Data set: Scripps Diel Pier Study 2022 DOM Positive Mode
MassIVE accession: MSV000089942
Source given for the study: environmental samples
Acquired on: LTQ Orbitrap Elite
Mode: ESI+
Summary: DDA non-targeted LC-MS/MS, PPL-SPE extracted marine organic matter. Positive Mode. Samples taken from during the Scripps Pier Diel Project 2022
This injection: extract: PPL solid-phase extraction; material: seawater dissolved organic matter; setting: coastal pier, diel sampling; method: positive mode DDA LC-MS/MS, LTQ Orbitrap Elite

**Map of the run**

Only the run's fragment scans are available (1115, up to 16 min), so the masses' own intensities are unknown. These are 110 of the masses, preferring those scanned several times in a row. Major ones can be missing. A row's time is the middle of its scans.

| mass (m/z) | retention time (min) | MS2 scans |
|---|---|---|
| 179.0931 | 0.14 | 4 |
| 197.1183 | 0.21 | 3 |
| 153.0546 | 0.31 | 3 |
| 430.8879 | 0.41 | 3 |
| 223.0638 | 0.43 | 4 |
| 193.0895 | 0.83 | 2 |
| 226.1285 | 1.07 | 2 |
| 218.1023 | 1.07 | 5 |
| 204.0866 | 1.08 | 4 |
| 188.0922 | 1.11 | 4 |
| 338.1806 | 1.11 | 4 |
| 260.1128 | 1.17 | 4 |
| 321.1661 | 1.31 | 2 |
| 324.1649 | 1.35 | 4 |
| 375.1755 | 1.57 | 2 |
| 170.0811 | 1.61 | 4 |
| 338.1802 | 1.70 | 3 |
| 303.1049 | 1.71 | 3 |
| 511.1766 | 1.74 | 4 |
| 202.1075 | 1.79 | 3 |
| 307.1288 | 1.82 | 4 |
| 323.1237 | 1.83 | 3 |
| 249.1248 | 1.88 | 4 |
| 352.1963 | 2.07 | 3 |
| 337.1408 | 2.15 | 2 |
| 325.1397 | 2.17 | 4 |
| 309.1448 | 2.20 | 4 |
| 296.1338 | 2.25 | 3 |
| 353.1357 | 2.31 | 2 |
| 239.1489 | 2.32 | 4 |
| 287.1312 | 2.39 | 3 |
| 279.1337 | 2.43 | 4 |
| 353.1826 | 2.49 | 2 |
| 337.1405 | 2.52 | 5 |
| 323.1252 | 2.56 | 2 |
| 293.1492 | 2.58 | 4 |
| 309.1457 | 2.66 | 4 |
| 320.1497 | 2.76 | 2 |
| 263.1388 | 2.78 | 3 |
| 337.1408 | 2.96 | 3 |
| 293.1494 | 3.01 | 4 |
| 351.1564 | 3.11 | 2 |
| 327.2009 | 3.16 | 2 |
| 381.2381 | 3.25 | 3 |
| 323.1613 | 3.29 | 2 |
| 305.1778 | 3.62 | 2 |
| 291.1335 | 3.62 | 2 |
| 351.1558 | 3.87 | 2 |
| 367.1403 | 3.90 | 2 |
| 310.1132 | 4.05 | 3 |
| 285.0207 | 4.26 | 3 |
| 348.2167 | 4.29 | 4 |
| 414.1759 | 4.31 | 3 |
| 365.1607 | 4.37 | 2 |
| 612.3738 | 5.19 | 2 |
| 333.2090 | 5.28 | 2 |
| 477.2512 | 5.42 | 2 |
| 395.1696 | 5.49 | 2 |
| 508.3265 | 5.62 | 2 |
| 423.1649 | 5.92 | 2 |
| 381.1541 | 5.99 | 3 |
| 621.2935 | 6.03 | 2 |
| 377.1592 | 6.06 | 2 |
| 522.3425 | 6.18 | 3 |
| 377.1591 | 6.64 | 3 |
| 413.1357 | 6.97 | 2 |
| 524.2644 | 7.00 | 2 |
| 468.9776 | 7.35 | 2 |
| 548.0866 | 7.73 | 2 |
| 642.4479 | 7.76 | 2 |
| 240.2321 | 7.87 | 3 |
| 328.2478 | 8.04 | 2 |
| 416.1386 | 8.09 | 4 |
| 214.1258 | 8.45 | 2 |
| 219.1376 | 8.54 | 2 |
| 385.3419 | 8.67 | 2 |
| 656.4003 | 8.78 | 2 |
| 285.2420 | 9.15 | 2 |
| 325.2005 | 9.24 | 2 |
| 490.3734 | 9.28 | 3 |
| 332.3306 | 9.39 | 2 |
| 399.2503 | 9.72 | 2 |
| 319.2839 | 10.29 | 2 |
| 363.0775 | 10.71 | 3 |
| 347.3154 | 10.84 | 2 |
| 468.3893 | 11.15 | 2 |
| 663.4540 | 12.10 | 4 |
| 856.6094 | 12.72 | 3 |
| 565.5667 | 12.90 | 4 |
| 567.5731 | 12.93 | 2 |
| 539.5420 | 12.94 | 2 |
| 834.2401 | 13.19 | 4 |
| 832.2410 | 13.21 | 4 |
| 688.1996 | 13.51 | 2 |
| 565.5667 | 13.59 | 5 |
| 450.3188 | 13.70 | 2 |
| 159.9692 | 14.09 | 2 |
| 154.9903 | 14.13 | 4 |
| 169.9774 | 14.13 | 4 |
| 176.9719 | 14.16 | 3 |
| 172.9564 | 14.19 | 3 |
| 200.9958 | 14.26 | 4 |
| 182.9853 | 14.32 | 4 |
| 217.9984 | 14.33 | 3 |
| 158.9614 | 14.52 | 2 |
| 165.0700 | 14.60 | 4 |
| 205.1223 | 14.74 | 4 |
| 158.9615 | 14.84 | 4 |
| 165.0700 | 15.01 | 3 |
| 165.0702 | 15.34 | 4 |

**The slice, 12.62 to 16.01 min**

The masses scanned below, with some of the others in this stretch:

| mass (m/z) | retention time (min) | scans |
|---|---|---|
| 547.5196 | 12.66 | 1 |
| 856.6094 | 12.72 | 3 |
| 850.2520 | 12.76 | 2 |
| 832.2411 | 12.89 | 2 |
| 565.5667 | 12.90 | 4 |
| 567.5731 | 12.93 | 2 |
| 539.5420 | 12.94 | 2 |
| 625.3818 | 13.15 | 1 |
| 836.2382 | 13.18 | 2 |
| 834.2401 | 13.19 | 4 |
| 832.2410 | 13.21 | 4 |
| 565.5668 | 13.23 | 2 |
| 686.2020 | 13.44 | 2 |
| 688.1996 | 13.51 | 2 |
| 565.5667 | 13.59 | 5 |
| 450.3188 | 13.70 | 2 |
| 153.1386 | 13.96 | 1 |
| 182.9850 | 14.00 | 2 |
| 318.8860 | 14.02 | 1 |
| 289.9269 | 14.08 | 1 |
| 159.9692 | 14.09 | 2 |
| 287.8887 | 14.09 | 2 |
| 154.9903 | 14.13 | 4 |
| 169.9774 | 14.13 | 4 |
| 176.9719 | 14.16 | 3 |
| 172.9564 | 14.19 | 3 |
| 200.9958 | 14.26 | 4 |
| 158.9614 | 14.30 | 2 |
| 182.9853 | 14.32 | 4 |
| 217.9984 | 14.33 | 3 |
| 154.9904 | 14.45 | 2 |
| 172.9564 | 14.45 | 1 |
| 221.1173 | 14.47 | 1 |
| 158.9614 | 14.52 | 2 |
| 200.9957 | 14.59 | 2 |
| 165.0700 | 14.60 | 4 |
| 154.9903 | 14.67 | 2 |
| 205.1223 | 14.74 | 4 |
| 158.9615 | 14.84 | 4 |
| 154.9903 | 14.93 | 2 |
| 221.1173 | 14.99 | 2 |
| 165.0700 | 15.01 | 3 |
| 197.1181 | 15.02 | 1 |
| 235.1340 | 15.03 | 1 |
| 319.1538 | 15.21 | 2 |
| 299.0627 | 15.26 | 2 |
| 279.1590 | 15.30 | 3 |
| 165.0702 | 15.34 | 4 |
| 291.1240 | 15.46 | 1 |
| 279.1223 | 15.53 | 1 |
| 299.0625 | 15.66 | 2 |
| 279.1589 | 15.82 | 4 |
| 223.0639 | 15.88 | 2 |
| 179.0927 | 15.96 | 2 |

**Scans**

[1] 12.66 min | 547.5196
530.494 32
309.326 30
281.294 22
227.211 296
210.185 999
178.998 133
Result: Ranked ion formulas (unconfirmed): C35H67N2O2+ 0.91. Top candidate: [M+H]+ of C35H66N2O2. If C35H67N2O2+: fragment formulas: 227.211 C13H27N2O+, 210.185 C13H24NO+. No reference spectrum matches.

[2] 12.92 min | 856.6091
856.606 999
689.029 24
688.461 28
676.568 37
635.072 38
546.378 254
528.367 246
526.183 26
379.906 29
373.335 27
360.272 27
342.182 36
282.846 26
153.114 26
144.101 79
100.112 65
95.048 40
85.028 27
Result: Small ions: 144.101 C7H14NO2+, 100.112 C6H14N+, 95.048 C6H7O+, 85.028 C4H5O2+. Formula: undetermined. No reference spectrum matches.

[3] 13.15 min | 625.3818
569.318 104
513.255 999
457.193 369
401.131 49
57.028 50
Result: Losses from the precursor: C4H8 to 569.318. Ranked ion formulas (unconfirmed): C48H49+ 0.24. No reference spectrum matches.

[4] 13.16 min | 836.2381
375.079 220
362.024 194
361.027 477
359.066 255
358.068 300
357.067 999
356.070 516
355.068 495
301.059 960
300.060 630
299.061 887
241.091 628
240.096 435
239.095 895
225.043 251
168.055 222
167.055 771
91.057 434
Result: Small ions: 168.055 C10H6N3+. Formula: undetermined. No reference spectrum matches.

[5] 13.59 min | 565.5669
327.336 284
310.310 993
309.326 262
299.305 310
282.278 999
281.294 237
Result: [M+H]+ of C36H72N2O2; probably N-[2-(hexadecanoylamino)ethyl]octadecanamide, CCCCCCCCCCCCCCCCCC(=O)NCCNC(=O)CCCCCCCCCCCCCCC or a near isomer. Confidence 0.73.
Fragment ions: 327.336: C20H43N2O+ | 310.310: C20H40NO+ | 309.326: C20H41N2+ | 299.305: C18H39N2O+ | 282.278: C18H36NO+ | 281.294: C18H37N2+

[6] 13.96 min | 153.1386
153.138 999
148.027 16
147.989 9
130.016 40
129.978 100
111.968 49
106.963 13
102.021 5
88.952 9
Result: Reads as inorganic or metal-containing ion. A better scan would help confirm this. Confidence 0.78.

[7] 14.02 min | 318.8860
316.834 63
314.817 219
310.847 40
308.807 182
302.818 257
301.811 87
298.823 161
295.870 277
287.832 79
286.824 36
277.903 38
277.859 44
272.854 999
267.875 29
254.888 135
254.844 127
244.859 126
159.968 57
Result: Reads as inorganic or metal-containing ion. Confidence 0.80.

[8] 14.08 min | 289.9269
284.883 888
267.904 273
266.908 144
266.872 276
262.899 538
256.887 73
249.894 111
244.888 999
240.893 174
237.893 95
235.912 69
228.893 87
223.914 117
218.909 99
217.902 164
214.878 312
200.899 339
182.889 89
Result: Reads as inorganic or metal-containing ion. Confidence 0.80.

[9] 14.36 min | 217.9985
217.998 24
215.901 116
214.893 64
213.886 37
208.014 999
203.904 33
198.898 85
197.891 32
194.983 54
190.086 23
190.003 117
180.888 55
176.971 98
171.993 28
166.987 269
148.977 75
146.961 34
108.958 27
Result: Reads as inorganic or metal-containing ion. Confidence 0.80.

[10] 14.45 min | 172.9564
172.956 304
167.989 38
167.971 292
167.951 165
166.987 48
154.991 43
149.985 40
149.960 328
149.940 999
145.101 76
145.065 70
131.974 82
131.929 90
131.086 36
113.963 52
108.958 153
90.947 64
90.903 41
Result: Reads as inorganic or metal-containing ion. Confidence 0.80.

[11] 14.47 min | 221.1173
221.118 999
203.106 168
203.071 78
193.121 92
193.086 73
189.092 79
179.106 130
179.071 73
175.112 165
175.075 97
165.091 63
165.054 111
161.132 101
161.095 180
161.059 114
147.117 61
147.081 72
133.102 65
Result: Likely formula C13H16O3 ([M+H]+, ion C13H17O3+). Confidence 0.75.
Fragment ions: 221.118: C13H17O3+ (precursor) | 203.106: C13H15O2+ (H2O lost) | 193.086: C11H13O3+ (C2H4 lost) | 179.106: C11H15O2+ (C2H2O lost) | 175.112: C12H15O+ (CH2O2 lost) | 175.075: C11H11O2+ (C2H6O lost) | 165.091: C10H13O2+ (C3H4O lost) | 165.054: C9H9O3+ (C4H8 lost) | 161.095: C11H13O+ (C2H4O2 lost) | 161.059: C10H9O2+ (C3H8O lost) | 147.117: C11H15+ (C2H2O3 lost) | 147.081: C10H11O+ (C3H6O2 lost) | 133.102: C10H13+ (C3H4O3 lost)

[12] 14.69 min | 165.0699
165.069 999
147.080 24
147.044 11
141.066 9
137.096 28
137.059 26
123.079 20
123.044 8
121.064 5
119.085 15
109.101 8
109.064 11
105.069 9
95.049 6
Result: Formula: undetermined. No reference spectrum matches.

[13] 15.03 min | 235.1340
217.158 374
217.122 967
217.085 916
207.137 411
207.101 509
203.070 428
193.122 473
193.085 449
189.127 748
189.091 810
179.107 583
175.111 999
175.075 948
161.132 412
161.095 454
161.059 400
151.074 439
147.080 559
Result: Losses from the precursor: H2O to 217.122, CH2O2 to 189.127, C2H6O to 189.091. Small ions: 161.132 C12H17+. Formula: undetermined. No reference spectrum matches.

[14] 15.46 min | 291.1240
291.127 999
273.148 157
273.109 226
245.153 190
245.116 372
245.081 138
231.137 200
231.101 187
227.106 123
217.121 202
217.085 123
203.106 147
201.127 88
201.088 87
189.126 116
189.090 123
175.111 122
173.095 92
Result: Losses from the precursor: C2H4O2 to 231.101. Formula: undetermined. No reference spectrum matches.

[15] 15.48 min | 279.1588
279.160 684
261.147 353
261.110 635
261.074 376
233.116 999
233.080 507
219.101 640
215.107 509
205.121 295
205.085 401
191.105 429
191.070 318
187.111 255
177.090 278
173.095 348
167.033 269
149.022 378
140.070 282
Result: Likely formula C16H22O4 ([M+H]+, ion C16H23O4+). A better scan would help confirm this. Confidence 0.85.
Possible structures for C16H22O4 [M+H]+ (probability): Dibutyl phthalate, CCCCOC(=O)c1ccccc1C(=O)OCCCC 0.14 | Dibutyl terephthalate, CCCCOC(=O)c1ccc(C(=O)OCCCC)cc1 0.03 | not listed 0.83
Fragment ions: 279.160: C16H23O4+ (precursor) | 261.147: C16H21O3+ (H2O lost) | 233.116: C14H17O3+ (C2H6O lost) | 219.101: C13H15O3+ (C3H8O lost) | 215.107: C14H15O2+ | 205.121: C13H17O2+ (C3H6O2 lost) | 205.085: C12H13O3+ (C4H10O lost) | 191.105: C12H15O2+ (C4H8O2 lost) | 191.070: C11H11O3+ (C5H12O lost) | 187.111: C13H15O+ (C3H8O3 lost) | 177.090: C11H13O2+ (C5H10O2 lost) | 173.095: C12H13O+ (C4H10O3 lost) | 167.033: C8H7O4+ (C8H16 lost) | 149.022: C8H5O3+ (C8H18O lost)

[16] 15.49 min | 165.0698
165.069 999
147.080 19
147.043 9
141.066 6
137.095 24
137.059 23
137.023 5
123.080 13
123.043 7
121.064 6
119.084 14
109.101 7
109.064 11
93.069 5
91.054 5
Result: Formula: undetermined. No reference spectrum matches.

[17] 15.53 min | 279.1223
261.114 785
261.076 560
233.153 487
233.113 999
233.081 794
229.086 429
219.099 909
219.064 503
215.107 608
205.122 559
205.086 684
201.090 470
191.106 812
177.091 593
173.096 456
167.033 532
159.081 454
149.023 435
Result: Ion formula C15H19O5+; adduct and structure open. Confidence 1.00.
Fragment ions: 219.064: C12H11O4+ (C3H8O lost) | 215.107: C14H15O2+ (CH2O2 + H2O lost) | 205.122: C13H17O2+ (C2H2O3 lost) | 205.086: C12H13O3+ (C3H6O2 lost) | 201.090: C13H13O2+ (C2H6O3 lost) | 191.106: C12H15O2+ (C3H4O3 lost) | 177.091: C11H13O2+ (C4H6O3 lost) | 173.096: C12H13O+ (C3H6O4 lost) | 167.033: C8H7O4+ (C7H12O lost) | 159.081: C11H11O+ (C4H8O4 lost) | 149.023: C8H5O3+ (C7H14O2 lost)

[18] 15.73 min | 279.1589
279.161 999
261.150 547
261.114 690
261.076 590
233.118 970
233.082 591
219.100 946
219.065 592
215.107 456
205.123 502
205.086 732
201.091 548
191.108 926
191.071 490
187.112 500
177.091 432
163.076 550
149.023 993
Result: Ion formula C16H23O4+; adduct and structure open.

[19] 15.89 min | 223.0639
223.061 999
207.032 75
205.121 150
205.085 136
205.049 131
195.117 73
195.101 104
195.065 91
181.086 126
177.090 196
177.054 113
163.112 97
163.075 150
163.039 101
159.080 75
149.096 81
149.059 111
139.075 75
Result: Likely calcium adduct ion: CaC10H15O3+. Confidence 0.66.

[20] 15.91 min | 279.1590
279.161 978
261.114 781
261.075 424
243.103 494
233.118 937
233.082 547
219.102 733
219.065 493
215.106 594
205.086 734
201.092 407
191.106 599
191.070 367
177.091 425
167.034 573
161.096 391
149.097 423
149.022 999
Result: Ion formula C16H23O4+; adduct and structure open.

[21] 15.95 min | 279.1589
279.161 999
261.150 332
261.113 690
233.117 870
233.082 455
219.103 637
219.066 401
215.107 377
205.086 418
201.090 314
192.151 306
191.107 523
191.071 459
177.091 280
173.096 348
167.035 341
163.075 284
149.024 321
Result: Ion formula C16H23O4+; adduct and structure open.

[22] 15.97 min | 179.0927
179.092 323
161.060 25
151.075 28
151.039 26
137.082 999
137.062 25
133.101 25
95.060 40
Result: Tentative composition C8H11N4O+. Confidence 0.82.
Fragment ions: 179.092: C8H11N4O+ (precursor) | 137.082: C6H9N4+ (C2H2O lost)

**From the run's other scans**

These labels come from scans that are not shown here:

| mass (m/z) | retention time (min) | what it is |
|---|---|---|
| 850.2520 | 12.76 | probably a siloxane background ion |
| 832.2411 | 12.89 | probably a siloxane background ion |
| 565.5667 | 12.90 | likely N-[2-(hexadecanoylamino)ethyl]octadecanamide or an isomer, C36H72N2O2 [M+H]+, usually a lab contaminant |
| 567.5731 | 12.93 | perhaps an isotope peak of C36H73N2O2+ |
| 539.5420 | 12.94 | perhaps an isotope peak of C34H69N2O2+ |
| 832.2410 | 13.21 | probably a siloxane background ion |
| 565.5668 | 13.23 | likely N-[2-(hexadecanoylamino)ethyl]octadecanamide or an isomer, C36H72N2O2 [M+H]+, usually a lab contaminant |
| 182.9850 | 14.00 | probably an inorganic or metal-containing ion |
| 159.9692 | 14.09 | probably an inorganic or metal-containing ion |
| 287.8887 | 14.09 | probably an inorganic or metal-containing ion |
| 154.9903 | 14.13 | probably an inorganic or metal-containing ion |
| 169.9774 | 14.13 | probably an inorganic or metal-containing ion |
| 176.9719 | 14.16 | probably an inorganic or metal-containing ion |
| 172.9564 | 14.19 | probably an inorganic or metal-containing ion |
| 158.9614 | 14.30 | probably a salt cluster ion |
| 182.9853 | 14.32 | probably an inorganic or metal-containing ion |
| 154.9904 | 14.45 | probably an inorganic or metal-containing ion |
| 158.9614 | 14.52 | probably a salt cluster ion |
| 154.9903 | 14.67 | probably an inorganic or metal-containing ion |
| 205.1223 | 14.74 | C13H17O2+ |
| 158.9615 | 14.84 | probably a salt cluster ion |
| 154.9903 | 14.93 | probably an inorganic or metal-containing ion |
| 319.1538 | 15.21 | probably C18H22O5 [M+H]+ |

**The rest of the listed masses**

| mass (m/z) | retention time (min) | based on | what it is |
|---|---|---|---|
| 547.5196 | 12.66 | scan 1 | unassigned |
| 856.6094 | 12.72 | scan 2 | unassigned |
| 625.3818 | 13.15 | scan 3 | unassigned |
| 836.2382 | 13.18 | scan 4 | unassigned |
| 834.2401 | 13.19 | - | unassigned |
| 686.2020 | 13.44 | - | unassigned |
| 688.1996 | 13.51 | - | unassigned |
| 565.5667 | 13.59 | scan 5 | likely N-[2-(hexadecanoylamino)ethyl]octadecanamide or an isomer, C36H72N2O2 [M+H]+, usually a lab contaminant |
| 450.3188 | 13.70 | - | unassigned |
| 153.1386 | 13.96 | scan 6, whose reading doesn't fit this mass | unassigned |
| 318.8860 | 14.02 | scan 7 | probably an inorganic or metal-containing ion |
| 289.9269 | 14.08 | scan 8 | probably an inorganic or metal-containing ion |
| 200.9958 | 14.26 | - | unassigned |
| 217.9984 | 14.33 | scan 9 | probably an inorganic or metal-containing ion |
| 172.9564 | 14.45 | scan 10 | probably an inorganic or metal-containing ion |
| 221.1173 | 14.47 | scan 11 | probably C13H16O3 [M+H]+ |
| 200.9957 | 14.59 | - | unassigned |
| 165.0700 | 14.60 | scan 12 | unassigned |
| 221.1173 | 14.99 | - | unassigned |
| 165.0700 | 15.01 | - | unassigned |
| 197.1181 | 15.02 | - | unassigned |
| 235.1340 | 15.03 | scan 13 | unassigned |
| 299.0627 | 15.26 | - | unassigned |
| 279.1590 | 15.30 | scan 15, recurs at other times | probably C16H22O4 [M+H]+ (perhaps background, or a peak's tail) |
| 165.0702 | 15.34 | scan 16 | unassigned |
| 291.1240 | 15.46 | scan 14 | unassigned |
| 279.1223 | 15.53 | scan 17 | C15H19O5+ |
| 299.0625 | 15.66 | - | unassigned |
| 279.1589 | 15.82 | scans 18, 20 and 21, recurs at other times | probably C16H23O4+ (perhaps background, or a peak's tail) |
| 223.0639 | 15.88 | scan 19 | probably a calcium adduct ion |
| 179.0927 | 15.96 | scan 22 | tentatively C8H11N4O+ |